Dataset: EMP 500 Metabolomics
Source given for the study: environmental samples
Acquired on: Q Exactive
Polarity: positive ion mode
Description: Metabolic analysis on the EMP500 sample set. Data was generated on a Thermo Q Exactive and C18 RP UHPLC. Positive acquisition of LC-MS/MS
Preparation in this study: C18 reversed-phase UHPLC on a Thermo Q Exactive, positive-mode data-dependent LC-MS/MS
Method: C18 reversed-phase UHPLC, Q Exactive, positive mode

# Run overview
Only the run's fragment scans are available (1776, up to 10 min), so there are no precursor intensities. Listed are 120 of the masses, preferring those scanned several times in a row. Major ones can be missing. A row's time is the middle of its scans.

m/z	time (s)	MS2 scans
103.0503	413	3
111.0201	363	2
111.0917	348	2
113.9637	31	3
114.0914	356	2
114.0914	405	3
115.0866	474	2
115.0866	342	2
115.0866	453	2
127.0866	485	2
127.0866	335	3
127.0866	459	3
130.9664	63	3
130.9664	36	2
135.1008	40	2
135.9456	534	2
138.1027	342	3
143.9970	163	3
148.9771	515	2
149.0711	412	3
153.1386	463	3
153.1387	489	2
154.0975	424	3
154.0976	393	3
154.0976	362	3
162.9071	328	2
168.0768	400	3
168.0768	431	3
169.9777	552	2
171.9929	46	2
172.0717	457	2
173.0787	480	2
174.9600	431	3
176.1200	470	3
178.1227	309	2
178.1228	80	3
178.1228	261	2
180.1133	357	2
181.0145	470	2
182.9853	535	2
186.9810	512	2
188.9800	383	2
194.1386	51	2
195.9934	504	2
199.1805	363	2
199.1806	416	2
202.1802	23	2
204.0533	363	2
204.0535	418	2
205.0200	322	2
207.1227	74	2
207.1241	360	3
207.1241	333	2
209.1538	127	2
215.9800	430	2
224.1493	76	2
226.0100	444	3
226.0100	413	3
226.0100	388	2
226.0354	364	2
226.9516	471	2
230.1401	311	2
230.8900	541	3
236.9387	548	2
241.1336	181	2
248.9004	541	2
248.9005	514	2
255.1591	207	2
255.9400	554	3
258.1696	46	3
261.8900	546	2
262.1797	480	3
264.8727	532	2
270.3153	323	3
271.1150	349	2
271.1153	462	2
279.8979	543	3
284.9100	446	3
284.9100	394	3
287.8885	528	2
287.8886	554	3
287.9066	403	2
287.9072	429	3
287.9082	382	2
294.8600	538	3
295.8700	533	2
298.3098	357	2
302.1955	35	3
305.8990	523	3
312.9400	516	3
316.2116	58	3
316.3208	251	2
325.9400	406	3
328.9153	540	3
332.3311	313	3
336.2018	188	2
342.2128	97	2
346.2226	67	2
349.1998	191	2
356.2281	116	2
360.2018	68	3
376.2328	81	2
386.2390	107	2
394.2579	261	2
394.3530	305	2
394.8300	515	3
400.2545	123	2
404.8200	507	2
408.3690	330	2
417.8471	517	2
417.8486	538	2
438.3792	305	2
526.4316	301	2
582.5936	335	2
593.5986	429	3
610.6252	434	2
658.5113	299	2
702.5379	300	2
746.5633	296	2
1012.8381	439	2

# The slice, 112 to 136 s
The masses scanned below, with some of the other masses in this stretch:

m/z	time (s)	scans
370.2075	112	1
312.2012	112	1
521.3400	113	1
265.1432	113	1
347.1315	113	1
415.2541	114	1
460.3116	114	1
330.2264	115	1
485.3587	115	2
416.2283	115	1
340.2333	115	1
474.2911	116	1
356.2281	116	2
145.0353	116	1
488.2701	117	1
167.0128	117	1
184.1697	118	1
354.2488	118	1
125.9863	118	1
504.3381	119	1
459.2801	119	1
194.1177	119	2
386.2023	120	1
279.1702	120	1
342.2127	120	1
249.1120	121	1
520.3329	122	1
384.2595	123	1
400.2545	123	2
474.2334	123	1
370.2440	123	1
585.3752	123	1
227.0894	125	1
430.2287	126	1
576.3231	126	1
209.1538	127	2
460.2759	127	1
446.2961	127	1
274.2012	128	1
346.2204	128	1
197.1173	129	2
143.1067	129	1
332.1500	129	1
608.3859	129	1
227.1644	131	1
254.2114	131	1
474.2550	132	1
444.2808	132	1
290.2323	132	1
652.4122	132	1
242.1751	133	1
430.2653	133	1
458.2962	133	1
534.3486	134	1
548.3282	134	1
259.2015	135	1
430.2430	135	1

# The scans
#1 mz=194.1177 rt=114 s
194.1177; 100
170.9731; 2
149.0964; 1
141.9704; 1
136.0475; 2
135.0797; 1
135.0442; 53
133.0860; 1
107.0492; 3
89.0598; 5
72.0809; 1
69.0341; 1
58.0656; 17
C11H16NO2+; most likely C11H16NO2 as [M]+. No structure assigned. Estimated probability 0.87.
Annotated peaks:
  m/z 58.0656 C3H8N+
  m/z 107.0492 C7H7O+ (C4H9NO lost)
  m/z 135.0442 C8H7O2+ (C3H9N lost)
  m/z 194.1177 C11H16NO2+ precursor
Candidates for C11H16NO2 [M]+, with the chance of each:
  (4-carboxyphenyl)methyl-trimethylazanium, C[N+](C)(C)Cc1ccc(C(=O)O)cc1, p=57%
  (3-carboxyphenyl)methyl-trimethylazanium, C[N+](C)(C)Cc1cccc(C(=O)O)c1, p=6%
  not listed, p=37%

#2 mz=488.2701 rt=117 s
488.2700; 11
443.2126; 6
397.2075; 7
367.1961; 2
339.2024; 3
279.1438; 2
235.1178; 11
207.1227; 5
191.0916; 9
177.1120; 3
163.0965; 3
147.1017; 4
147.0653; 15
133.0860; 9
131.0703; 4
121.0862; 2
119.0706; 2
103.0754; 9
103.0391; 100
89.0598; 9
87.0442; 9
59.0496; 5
C20H42NO12+; most likely C20H38O12 as [M+NH4]+. No structure assigned. Estimated probability 0.90. Class: Carboxylic acids and derivatives.
Annotated peaks:
  m/z 59.0496 C3H7O+
  m/z 87.0442 C4H7O2+
  m/z 89.0598 C4H9O2+
  m/z 103.0391 C4H7O3+
  m/z 103.0754 C5H11O2+
  m/z 131.0703 C6H11O3+
  m/z 133.0860 C6H13O3+
  m/z 147.0653 C6H11O4+
  m/z 147.1017 C7H15O3+
  m/z 191.0916 C8H15O5+
  m/z 207.1227 C9H19O5+
  m/z 235.1178 C10H19O6+
  m/z 397.2075 C17H33O10+ (C3H9NO2 lost)
  m/z 443.2126 C18H35O12+ (C2H7N lost)
  m/z 488.2700 C20H42NO12+ precursor
Candidates for C20H38O12 [M+NH4]+, with the chance of each:
  CCOC(=O)COCCOCCOCCOCCOCCOCCOCCOCC(=O)O (in silico), p=15%
  COC(=O)CCOCCOCCOCCOCCOCCOCCOCCOCC(=O)O, p=13%
  COC(=O)COCCOCCOCCOCCOCCOCCOCCOCC(=O)OC, p=4%
  CC(=O)OCCOCCOCCOCCOCCOCCOCCOCCOCC(=O)O, p=3%
  not listed, p=65%

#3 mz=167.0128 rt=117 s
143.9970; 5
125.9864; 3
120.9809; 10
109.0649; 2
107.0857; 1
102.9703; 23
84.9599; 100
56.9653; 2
Likely inorganic or metal-containing ion. Estimated probability 0.80.

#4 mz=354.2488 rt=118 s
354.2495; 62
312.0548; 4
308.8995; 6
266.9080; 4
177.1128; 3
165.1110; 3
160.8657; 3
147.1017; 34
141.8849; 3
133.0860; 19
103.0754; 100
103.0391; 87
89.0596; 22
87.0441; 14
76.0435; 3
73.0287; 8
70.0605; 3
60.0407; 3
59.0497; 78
C16H36NO7+; most likely C16H32O7 as [M+NH4]+. No structure assigned. Estimated probability 0.94.
Annotated peaks:
  m/z 59.0497 C3H7O+
  m/z 73.0287 C3H5O2+
  m/z 87.0441 C4H7O2+
  m/z 89.0596 C4H9O2+
  m/z 103.0391 C4H7O3+
  m/z 103.0754 C5H11O2+
  m/z 133.0860 C6H13O3+
  m/z 147.1017 C7H15O3+
  m/z 354.2495 C16H36NO7+ precursor

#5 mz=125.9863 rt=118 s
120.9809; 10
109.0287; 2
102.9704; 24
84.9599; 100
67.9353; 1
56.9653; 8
Reads as calcium adduct ion (CaC3H4NO2+). Estimated probability 0.65.

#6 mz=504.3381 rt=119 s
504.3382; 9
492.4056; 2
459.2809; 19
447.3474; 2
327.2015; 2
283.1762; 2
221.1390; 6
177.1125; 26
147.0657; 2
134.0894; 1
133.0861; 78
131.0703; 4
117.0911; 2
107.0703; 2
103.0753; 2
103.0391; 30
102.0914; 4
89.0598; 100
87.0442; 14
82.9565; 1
Tentatively CCOCCOCCOCCOCCOCCOCCOCCOCCOCCOCCO (C22H46O11, [M+NH4]+). Estimated probability 0.63. Class: Organooxygen compounds.
Annotated peaks:
  m/z 87.0442 C4H7O2+
  m/z 89.0598 C4H9O2+
  m/z 103.0391 C4H7O3+
  m/z 131.0703 C6H11O3+
  m/z 133.0861 C6H13O3+
  m/z 177.1125 C8H17O4+
  m/z 221.1390 C10H21O5+
  m/z 459.2809 C20H43O11+ (C2H7N lost)
  m/z 504.3382 C22H50NO11+ precursor
Candidates for C22H46O11 [M+NH4]+, with the chance of each:
  CCOCCOCCOCCOCCOCCOCCOCCOCCOCCOCCO, p=63%
  OCCOCCOCCOCCOCCCCOCCOCCOCCOCCOCCO, p=3%
  not listed, p=34%

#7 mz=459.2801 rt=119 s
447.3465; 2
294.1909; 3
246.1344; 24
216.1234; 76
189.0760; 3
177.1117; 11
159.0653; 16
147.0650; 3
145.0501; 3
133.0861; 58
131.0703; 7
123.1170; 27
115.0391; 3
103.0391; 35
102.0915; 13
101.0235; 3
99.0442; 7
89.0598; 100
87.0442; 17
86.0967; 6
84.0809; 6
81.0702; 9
[M+H]+ of C20H42O11, probably decaethylene glycol, OCCOCCOCCOCCOCCOCCOCCOCCOCCOCCO. Estimated probability 0.75. Class: Organooxygen compounds.
Annotated peaks:
  m/z 81.0702 C6H9+
  m/z 87.0442 C4H7O2+
  m/z 89.0598 C4H9O2+ from *CCOCCO
  m/z 99.0442 C5H7O2+
  m/z 103.0391 C4H7O3+
  m/z 123.1170 C9H15+
  m/z 131.0703 C6H11O3+
  m/z 133.0861 C6H13O3+ from *CCOCCOCCO
  m/z 159.0653 C7H11O4+
  m/z 177.1117 C8H17O4+ from *CCOCCOCCOCCO
Candidates for C20H42O11 [M+H]+, with the chance of each:
  decaethylene glycol, OCCOCCOCCOCCOCCOCCOCCOCCOCCOCCO, p=75%
  not listed, p=25%

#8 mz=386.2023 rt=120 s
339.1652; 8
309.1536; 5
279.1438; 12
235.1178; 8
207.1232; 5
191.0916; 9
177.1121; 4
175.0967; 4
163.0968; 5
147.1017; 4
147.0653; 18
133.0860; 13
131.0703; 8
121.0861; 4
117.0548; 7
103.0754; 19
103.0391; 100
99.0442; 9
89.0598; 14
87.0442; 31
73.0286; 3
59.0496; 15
[M+NH4]+ of C15H28O10, probably COC(=O)COCCOCCOCCOCCOCCOCC(=O)O. Estimated probability 0.71. Class: Carboxylic acids and derivatives.
Annotated peaks:
  m/z 59.0496 C3H7O+
  m/z 87.0442 C4H7O2+
  m/z 89.0598 C4H9O2+
  m/z 99.0442 C5H7O2+
  m/z 103.0391 C4H7O3+
  m/z 103.0754 C5H11O2+
  m/z 117.0548 C5H9O3+ from *CCOCC(=O)OC
  m/z 121.0861 C5H13O3+
  m/z 131.0703 C6H11O3+
  m/z 133.0860 C6H13O3+
  m/z 147.0653 C6H11O4+
  m/z 163.0968 C7H15O4+ from *CCOCCOCC(=O)OC
  m/z 191.0916 C8H15O5+
  m/z 207.1232 C9H19O5+ from *CCOCCOCCOCC(=O)OC
  m/z 235.1178 C10H19O6+
  m/z 279.1438 C12H23O7+
  m/z 309.1536 C13H25O8+ (C2H7NO2 lost)
  m/z 339.1652 C14H27O9+ (CH5NO lost)
Candidates for C15H28O10 [M+NH4]+, with the chance of each:
  COC(=O)COCCOCCOCCOCCOCCOCC(=O)O, p=71%
  not listed, p=29%

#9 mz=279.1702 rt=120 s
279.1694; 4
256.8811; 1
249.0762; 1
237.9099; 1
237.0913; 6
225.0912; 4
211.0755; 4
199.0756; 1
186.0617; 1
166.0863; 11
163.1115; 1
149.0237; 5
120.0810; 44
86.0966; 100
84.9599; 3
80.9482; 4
Tentatively H-Leu-Phe-OH, CC(C)CC(N)C(=O)NC(Cc1ccccc1)C(=O)O or a related isomer (C15H22N2O3, [M+H]+). Estimated probability 0.52. Class: Carboxylic acids and derivatives.
Annotated peaks:
  m/z 86.0966 C5H12N+
  m/z 120.0810 C8H10N+
  m/z 149.0237 C8H5O3+
  m/z 166.0863 C9H12NO2+
  m/z 279.1694 C15H23N2O3+ precursor

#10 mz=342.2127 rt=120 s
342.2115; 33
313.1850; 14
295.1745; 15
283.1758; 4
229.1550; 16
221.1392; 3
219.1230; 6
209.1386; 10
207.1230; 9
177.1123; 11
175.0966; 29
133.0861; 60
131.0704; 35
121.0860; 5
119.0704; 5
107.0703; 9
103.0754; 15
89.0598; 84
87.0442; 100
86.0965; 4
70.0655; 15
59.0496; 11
Tentative composition C14H32NO8+. Estimated probability 0.58.
Annotated peaks:
  m/z 59.0496 C3H7O+
  m/z 70.0655 C4H8N+
  m/z 86.0965 C5H12N+
  m/z 87.0442 C4H7O2+
  m/z 89.0598 C4H9O2+
  m/z 103.0754 C5H11O2+
  m/z 107.0703 C4H11O3+
  m/z 119.0704 C5H11O3+
  m/z 121.0860 C5H13O3+
  m/z 131.0704 C6H11O3+
  m/z 133.0861 C6H13O3+
  m/z 175.0966 C8H15O4+
  m/z 177.1123 C8H17O4+
  m/z 207.1230 C9H19O5+
  m/z 209.1386 C9H21O5+
  m/z 283.1758 C12H27O7+ (C2H5NO lost)
  m/z 295.1745 C13H27O7+ (CH5NO lost)
  m/z 313.1850 C13H29O8+ (CH3N lost)
  m/z 342.2115 C14H32NO8+ precursor

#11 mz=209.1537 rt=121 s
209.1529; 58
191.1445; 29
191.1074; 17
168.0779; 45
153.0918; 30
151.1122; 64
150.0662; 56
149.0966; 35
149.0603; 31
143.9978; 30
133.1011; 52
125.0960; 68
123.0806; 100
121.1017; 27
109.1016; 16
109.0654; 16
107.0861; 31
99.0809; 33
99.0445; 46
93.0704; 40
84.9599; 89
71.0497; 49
C13H21O2+; most likely C13H20O2 as [M+H]+. No structure assigned. Estimated probability 0.75.
Annotated peaks:
  m/z 71.0497 C4H7O+
  m/z 93.0704 C7H9+
  m/z 99.0445 C5H7O2+
  m/z 99.0809 C6H11O+
  m/z 107.0861 C8H11+
  m/z 109.0654 C7H9O+
  m/z 109.1016 C8H13+
  m/z 121.1017 C9H13+ (C4H8O2 lost)
  m/z 123.0806 C8H11O+ (C5H10O lost)
  m/z 125.0960 C8H13O+ (C5H8O lost)
  m/z 133.1011 C10H13+ (C3H8O2 lost)
  m/z 149.0966 C10H13O+ (C3H8O lost)
  m/z 151.1122 C10H15O+ (C3H6O lost)
  m/z 153.0918 C9H13O2+ (C4H8 lost)
  m/z 209.1529 C13H21O2+ precursor
Candidates for C13H20O2 [M+H]+, with the chance of each:
  CC(=O)C=CC12OC1(C)CCCC2(C)C, p=11%
  3,5,5-trimethyl-4-(3-oxobutyl)cyclohex-2-en-1-one, CC(=O)CCC1C(C)=CC(=O)CC1(C)C, p=9%
  not listed, p=80%

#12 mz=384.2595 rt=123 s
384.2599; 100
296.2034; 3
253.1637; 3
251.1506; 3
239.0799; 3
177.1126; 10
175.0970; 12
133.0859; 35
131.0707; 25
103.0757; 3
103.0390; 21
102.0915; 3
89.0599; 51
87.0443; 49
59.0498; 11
C17H38NO8+; most likely C17H34O8 as [M+NH4]+. No structure assigned. Estimated probability 0.87. Class: Organooxygen compounds.
Annotated peaks:
  m/z 59.0498 C3H7O+
  m/z 87.0443 C4H7O2+
  m/z 89.0599 C4H9O2+
  m/z 103.0390 C4H7O3+
  m/z 103.0757 C5H11O2+
  m/z 131.0707 C6H11O3+
  m/z 133.0859 C6H13O3+
  m/z 175.0970 C8H15O4+
  m/z 177.1126 C8H17O4+
  m/z 384.2599 C17H38NO8+ precursor
Candidates for C17H34O8 [M+NH4]+, with the chance of each:
  C=C(C)OCCOCCOCCOCCOCCOCCOCCO, p=20%
  CC1(C)OCCOCCOCCOCCOCCOCCOCCO1 (in silico), p=15%
  not listed, p=65%

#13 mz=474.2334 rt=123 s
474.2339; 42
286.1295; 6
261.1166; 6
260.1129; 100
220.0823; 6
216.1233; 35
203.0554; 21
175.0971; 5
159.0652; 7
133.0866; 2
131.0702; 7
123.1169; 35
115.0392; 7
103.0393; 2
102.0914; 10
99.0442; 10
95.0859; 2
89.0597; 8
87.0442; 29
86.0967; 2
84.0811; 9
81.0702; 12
Tentative composition C22H36NO10+. Estimated probability 0.70.
Annotated peaks:
  m/z 81.0702 C6H9+
  m/z 84.0811 C5H10N+
  m/z 87.0442 C4H7O2+
  m/z 89.0597 C4H9O2+
  m/z 99.0442 C5H7O2+
  m/z 102.0914 C5H12NO+
  m/z 115.0392 C5H7O3+
  m/z 123.1169 C9H15+
  m/z 131.0702 C6H11O3+
  m/z 159.0652 C7H11O4+
  m/z 175.0971 C8H15O4+
  m/z 203.0554 C8H11O6+
  m/z 216.1233 C10H18NO4+
  m/z 220.0823 C8H14NO6+
  m/z 260.1129 C11H18NO6+
  m/z 286.1295 C13H20NO6+
  m/z 474.2339 C22H36NO10+ precursor

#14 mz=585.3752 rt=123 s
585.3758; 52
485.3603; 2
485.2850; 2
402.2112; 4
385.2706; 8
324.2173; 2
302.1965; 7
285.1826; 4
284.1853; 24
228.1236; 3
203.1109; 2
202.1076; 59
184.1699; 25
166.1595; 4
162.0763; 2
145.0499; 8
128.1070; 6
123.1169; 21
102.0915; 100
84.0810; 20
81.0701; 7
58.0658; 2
Tentative composition C30H53N2O9+. Estimated probability 0.69.
Annotated peaks:
  m/z 81.0701 C6H9+
  m/z 84.0810 C5H10N+
  m/z 102.0915 C5H12NO+
  m/z 123.1169 C9H15+
  m/z 128.1070 C7H14NO+
  m/z 145.0499 C6H9O4+
  m/z 184.1699 C11H22NO+
  m/z 202.1076 C9H16NO4+
  m/z 284.1853 C15H26NO4+
  m/z 302.1965 C15H28NO5+
  m/z 385.2706 C20H37N2O5+
  m/z 585.3758 C30H53N2O9+ precursor
Candidates for C30H52N2O9 [M+H]+, with the chance of each:
  CC1(C)CC(OC(=O)CCC(=O)OC2CC(C)(C)N(CCOC(=O)CCC(=O)O)C(C)(C)C2)CC(C)(C)N1CCO (in silico), p=10%
  not listed, p=90%

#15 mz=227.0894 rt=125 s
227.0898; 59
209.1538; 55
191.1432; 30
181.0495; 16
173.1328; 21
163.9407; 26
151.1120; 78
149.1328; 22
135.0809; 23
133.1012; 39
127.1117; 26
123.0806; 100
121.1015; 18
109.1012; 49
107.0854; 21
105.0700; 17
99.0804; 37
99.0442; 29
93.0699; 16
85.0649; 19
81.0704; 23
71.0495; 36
C9H16NaO5+; most likely C9H16O5 as [M+Na]+. No structure assigned. Another ion of the same compound would help confirm this. Estimated probability 0.77.
Annotated peaks:
  m/z 71.0495 C4H7O+
  m/z 81.0704 C6H9+
  m/z 85.0649 C5H9O+
  m/z 93.0699 C7H9+
  m/z 99.0442 C5H7O2+
  m/z 99.0804 C6H11O+
  m/z 105.0700 C8H9+
  m/z 107.0854 C8H11+
  m/z 109.1012 C8H13+
  m/z 123.0806 C8H11O+
  m/z 135.0809 C9H11O+
  m/z 227.0898 C9H16NaO5+ precursor

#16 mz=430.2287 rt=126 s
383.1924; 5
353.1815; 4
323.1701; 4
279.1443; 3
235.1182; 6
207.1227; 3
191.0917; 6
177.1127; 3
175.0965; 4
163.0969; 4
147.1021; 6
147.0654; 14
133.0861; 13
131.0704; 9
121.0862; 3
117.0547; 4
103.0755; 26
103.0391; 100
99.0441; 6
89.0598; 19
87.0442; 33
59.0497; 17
C17H36NO11+; most likely C17H32O11 as [M+NH4]+. No structure assigned. Estimated probability 0.93.
Annotated peaks:
  m/z 59.0497 C3H7O+
  m/z 87.0442 C4H7O2+
  m/z 89.0598 C4H9O2+
  m/z 99.0441 C5H7O2+
  m/z 103.0391 C4H7O3+
  m/z 103.0755 C5H11O2+
  m/z 117.0547 C5H9O3+
  m/z 131.0704 C6H11O3+
  m/z 133.0861 C6H13O3+
  m/z 147.0654 C6H11O4+
  m/z 147.1021 C7H15O3+
  m/z 163.0969 C7H15O4+
  m/z 191.0917 C8H15O5+
  m/z 235.1182 C10H19O6+
  m/z 383.1924 C16H31O10+ (CH5NO lost)

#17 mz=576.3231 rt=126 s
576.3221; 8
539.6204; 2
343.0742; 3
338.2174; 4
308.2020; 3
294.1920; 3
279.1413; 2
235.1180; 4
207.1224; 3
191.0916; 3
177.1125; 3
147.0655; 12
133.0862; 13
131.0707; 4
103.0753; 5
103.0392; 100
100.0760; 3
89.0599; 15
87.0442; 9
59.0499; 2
C24H50NO14+; most likely C24H46O14 as [M+NH4]+. No structure assigned. Estimated probability 0.83. Class: Carboxylic acids and derivatives.
Annotated peaks:
  m/z 87.0442 C4H7O2+
  m/z 89.0599 C4H9O2+
  m/z 103.0392 C4H7O3+
  m/z 103.0753 C5H11O2+
  m/z 133.0862 C6H13O3+
  m/z 147.0655 C6H11O4+
  m/z 235.1180 C10H19O6+
  m/z 576.3221 C24H50NO14+ precursor
Candidates for C24H46O14 [M+NH4]+, with the chance of each:
  COC(=O)CCOCCOCCOCCOCCOCCOCCOCCOCCOCCOCC(=O)O, p=27%
  O=CCOCCOCCOCCOCCOCCOCCOCCOCCOCCOCCOCC(=O)O, p=14%
  CC(=O)OCCOCCOCCOCCOCCOCCOCCOCCOCCOCCOCC(=O)O, p=14%
  COC(=O)COCCOCCOCCOCCOCCOCCOCCOCCOCCOCC(=O)OC, p=4%
  not listed, p=41%

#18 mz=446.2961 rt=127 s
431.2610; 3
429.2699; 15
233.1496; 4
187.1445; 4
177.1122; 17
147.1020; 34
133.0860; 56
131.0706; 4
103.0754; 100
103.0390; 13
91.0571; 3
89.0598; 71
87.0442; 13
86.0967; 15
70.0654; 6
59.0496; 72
[M+NH4]+ of C19H40O10, probably nonaethylene glycol monomethyl ether, COCCOCCOCCOCCOCCOCCOCCOCCOCCO. Estimated probability 0.74. Class: Organooxygen compounds.
Annotated peaks:
  m/z 59.0496 C3H7O+
  m/z 87.0442 C4H7O2+
  m/z 89.0598 C4H9O2+
  m/z 103.0390 C4H7O3+
  m/z 103.0754 C5H11O2+ from *CCOCCOC
  m/z 133.0860 C6H13O3+
  m/z 147.1020 C7H15O3+ from *CCOCCOCCOC
  m/z 177.1122 C8H17O4+
  m/z 429.2699 C19H41O10+ (NH3 lost)
Candidates for C19H40O10 [M+NH4]+, with the chance of each:
  nonaethylene glycol monomethyl ether, COCCOCCOCCOCCOCCOCCOCCOCCOCCO, p=74%
  not listed, p=26%

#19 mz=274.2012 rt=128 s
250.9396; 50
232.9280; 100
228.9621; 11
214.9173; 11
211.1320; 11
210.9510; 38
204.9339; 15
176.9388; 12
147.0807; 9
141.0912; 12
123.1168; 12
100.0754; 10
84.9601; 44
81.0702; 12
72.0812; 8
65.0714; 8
Likely inorganic or metal-containing ion. Estimated probability 0.80.

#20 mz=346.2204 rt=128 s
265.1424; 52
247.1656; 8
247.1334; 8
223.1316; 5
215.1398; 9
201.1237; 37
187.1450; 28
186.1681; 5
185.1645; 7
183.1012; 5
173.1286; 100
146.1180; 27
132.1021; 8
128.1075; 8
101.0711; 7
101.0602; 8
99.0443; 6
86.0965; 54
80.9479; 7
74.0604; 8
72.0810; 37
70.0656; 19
Low-mass fragments fit 173.1286 C8H17N2O2+, 146.1180 C7H16NO2+, 132.1021 C6H14NO2+, 128.1075 C7H14NO+, 101.0711 C4H9N2O+, 101.0602 C5H9O2+, 99.0443 C5H7O2+, 86.0965 C5H12N+, 74.0604 C3H8NO+, 72.0810 C4H10N+, 70.0656 C4H8N+. Often a marker: 86.0965 (leucine or isoleucine immonium), 70.0656 (proline immonium); isomers are possible.

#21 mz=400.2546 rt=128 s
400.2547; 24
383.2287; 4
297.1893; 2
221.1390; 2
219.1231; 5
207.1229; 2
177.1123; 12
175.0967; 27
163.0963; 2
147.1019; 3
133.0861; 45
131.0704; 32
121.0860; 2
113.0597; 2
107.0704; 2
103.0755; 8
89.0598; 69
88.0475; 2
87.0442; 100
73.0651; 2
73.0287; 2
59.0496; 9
C17H38NO9+; most likely C17H34O9 as [M+NH4]+. No structure assigned. Estimated probability 0.99.
Annotated peaks:
  m/z 59.0496 C3H7O+
  m/z 87.0442 C4H7O2+
  m/z 89.0598 C4H9O2+
  m/z 103.0755 C5H11O2+
  m/z 131.0704 C6H11O3+
  m/z 133.0861 C6H13O3+
  m/z 175.0967 C8H15O4+
  m/z 177.1123 C8H17O4+
  m/z 219.1231 C10H19O5+
  m/z 400.2547 C17H38NO9+ precursor

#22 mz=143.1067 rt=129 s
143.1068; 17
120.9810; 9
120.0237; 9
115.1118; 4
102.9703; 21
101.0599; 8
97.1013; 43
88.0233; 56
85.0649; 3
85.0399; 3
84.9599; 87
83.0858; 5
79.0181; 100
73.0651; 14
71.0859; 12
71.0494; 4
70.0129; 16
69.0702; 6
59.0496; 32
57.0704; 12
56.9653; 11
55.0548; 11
C8H15O2+; most likely C8H14O2 as [M+H]+. No structure assigned. Much of the strong signal is not assigned to this ion.

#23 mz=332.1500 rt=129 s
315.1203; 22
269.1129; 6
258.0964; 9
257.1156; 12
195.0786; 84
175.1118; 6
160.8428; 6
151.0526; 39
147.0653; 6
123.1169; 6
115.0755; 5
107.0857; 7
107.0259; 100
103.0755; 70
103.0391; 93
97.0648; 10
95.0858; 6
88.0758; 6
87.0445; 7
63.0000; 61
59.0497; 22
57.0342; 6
Low-mass fragments fit 147.0653 C6H11O4+, 123.1169 C9H15+, 115.0755 C6H11O2+, 107.0857 C8H11+, 103.0755 C5H11O2+, 103.0391 C4H7O3+, 97.0648 C6H9O+, 95.0858 C7H11+, 88.0758 C4H10NO+, 87.0445 C4H7O2+, 59.0497 C3H7O+, 57.0342 C3H5O+.

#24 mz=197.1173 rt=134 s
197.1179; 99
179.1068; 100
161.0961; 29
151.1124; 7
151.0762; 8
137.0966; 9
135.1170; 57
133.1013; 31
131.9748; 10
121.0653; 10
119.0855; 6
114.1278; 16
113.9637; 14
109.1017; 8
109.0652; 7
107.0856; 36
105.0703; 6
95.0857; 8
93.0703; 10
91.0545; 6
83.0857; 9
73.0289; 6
Neutral formula C11H16O3 ([M+H]+); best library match Loliolide, SMILES CC1(C)CC(O)CC2(C)OC(=O)C=C12.
Annotated peaks:
  m/z 91.0545 C7H7+
  m/z 93.0703 C7H9+
  m/z 95.0857 C7H11+
  m/z 105.0703 C8H9+ (C3H8O3 lost)
  m/z 107.0856 C8H11+ (C3H6O3 lost)
  m/z 109.0652 C7H9O+ (C4H8O2 lost)
  m/z 109.1017 C8H13+ (C3H4O3 lost)
  m/z 119.0855 C9H11+ (C2H6O3 lost)
  m/z 121.0653 C8H9O+ (C3H8O2 lost)
  m/z 133.1013 C10H13+ (CH2O2 + H2O lost)
  m/z 135.1170 C10H15+ (CH2O3 lost)
  m/z 137.0966 C9H13O+ (C2H4O2 lost)
  m/z 151.0762 C9H11O2+ (C2H6O lost)
  m/z 151.1124 C10H15O+ (CH2O2 lost)
  m/z 161.0961 C11H13O+ (2 H2O lost)
  m/z 179.1068 C11H15O2+ (H2O lost)
  m/z 197.1179 C11H17O3+ precursor

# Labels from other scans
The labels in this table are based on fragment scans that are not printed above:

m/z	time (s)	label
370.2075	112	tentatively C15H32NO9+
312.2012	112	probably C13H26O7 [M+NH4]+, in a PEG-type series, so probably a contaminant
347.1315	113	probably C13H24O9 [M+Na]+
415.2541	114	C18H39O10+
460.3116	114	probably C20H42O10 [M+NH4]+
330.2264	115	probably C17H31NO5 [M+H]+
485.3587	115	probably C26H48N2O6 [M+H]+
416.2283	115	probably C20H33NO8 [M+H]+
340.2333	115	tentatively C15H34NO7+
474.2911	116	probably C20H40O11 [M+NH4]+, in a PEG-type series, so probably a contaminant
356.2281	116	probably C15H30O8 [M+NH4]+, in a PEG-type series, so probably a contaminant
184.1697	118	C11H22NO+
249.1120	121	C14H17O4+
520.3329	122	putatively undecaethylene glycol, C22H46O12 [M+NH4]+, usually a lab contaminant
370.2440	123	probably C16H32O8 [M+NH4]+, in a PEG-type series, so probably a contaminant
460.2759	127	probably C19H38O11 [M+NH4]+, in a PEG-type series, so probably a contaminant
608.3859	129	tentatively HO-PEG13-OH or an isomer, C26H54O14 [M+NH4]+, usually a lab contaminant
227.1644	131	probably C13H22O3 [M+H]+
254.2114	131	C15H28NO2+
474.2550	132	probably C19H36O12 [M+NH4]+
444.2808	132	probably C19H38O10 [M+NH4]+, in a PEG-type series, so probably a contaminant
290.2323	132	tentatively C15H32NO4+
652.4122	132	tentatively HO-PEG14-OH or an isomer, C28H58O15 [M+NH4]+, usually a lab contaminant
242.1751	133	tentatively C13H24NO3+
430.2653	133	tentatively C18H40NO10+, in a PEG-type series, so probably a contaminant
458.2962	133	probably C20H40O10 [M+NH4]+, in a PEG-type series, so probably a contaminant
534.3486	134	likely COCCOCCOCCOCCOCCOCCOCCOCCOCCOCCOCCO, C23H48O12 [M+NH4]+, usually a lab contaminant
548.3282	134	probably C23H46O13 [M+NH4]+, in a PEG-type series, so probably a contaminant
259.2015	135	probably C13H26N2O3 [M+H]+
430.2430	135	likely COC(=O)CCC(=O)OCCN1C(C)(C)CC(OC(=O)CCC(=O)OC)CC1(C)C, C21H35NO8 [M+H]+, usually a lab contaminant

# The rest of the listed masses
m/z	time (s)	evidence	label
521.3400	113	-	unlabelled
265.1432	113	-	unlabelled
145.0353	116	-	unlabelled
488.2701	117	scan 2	probably C20H38O12 [M+NH4]+
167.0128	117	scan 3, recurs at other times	probably an inorganic or metal-containing ion (perhaps background, or a peak's tail)
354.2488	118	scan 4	probably C16H32O7 [M+NH4]+
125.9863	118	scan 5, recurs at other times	probably a calcium adduct ion (perhaps background, or a peak's tail)
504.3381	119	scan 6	tentatively CCOCCOCCOCCOCCOCCOCCOCCOCCOCCOCCO, C22H46O11 [M+NH4]+, usually a lab contaminant
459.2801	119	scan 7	likely decaethylene glycol, C20H42O11 [M+H]+, usually a lab contaminant
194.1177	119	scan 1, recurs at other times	probably C11H16NO2 [M]+ (perhaps background, or a peak's tail)
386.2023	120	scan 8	likely COC(=O)COCCOCCOCCOCCOCCOCC(=O)O, C15H28O10 [M+NH4]+, usually a lab contaminant
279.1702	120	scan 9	tentatively H-Leu-Phe-OH or an isomer, C15H22N2O3 [M+H]+
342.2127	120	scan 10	tentatively C14H32NO8+, in a PEG-type series, so probably a contaminant
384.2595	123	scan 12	probably C17H34O8 [M+NH4]+
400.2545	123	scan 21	probably C17H34O9 [M+NH4]+, in a PEG-type series, so probably a contaminant
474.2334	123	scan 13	tentatively C22H36NO10+
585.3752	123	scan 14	tentatively C30H53N2O9+
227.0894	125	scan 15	probably C9H16O5 [M+Na]+
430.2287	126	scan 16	probably C17H32O11 [M+NH4]+
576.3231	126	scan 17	probably C24H46O14 [M+NH4]+
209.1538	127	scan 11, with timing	probably [M+H-H2O]+ of the molecule that gives 227.1644 (C13H22O3)
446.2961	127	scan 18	likely nonaethylene glycol monomethyl ether, C19H40O10 [M+NH4]+, usually a lab contaminant
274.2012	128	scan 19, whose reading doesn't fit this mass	unlabelled
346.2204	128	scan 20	unlabelled
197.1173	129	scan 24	putatively Loliolide, C11H16O3 [M+H]+
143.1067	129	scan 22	probably C8H14O2 [M+H]+ (the spectrum may be mixed)
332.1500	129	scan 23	unlabelled

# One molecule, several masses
- At 131 s, 2 masses probably come from one molecule, C13H22O3: 227.1644 [M+H]+ and 209.1538 [M+H-H2O]+.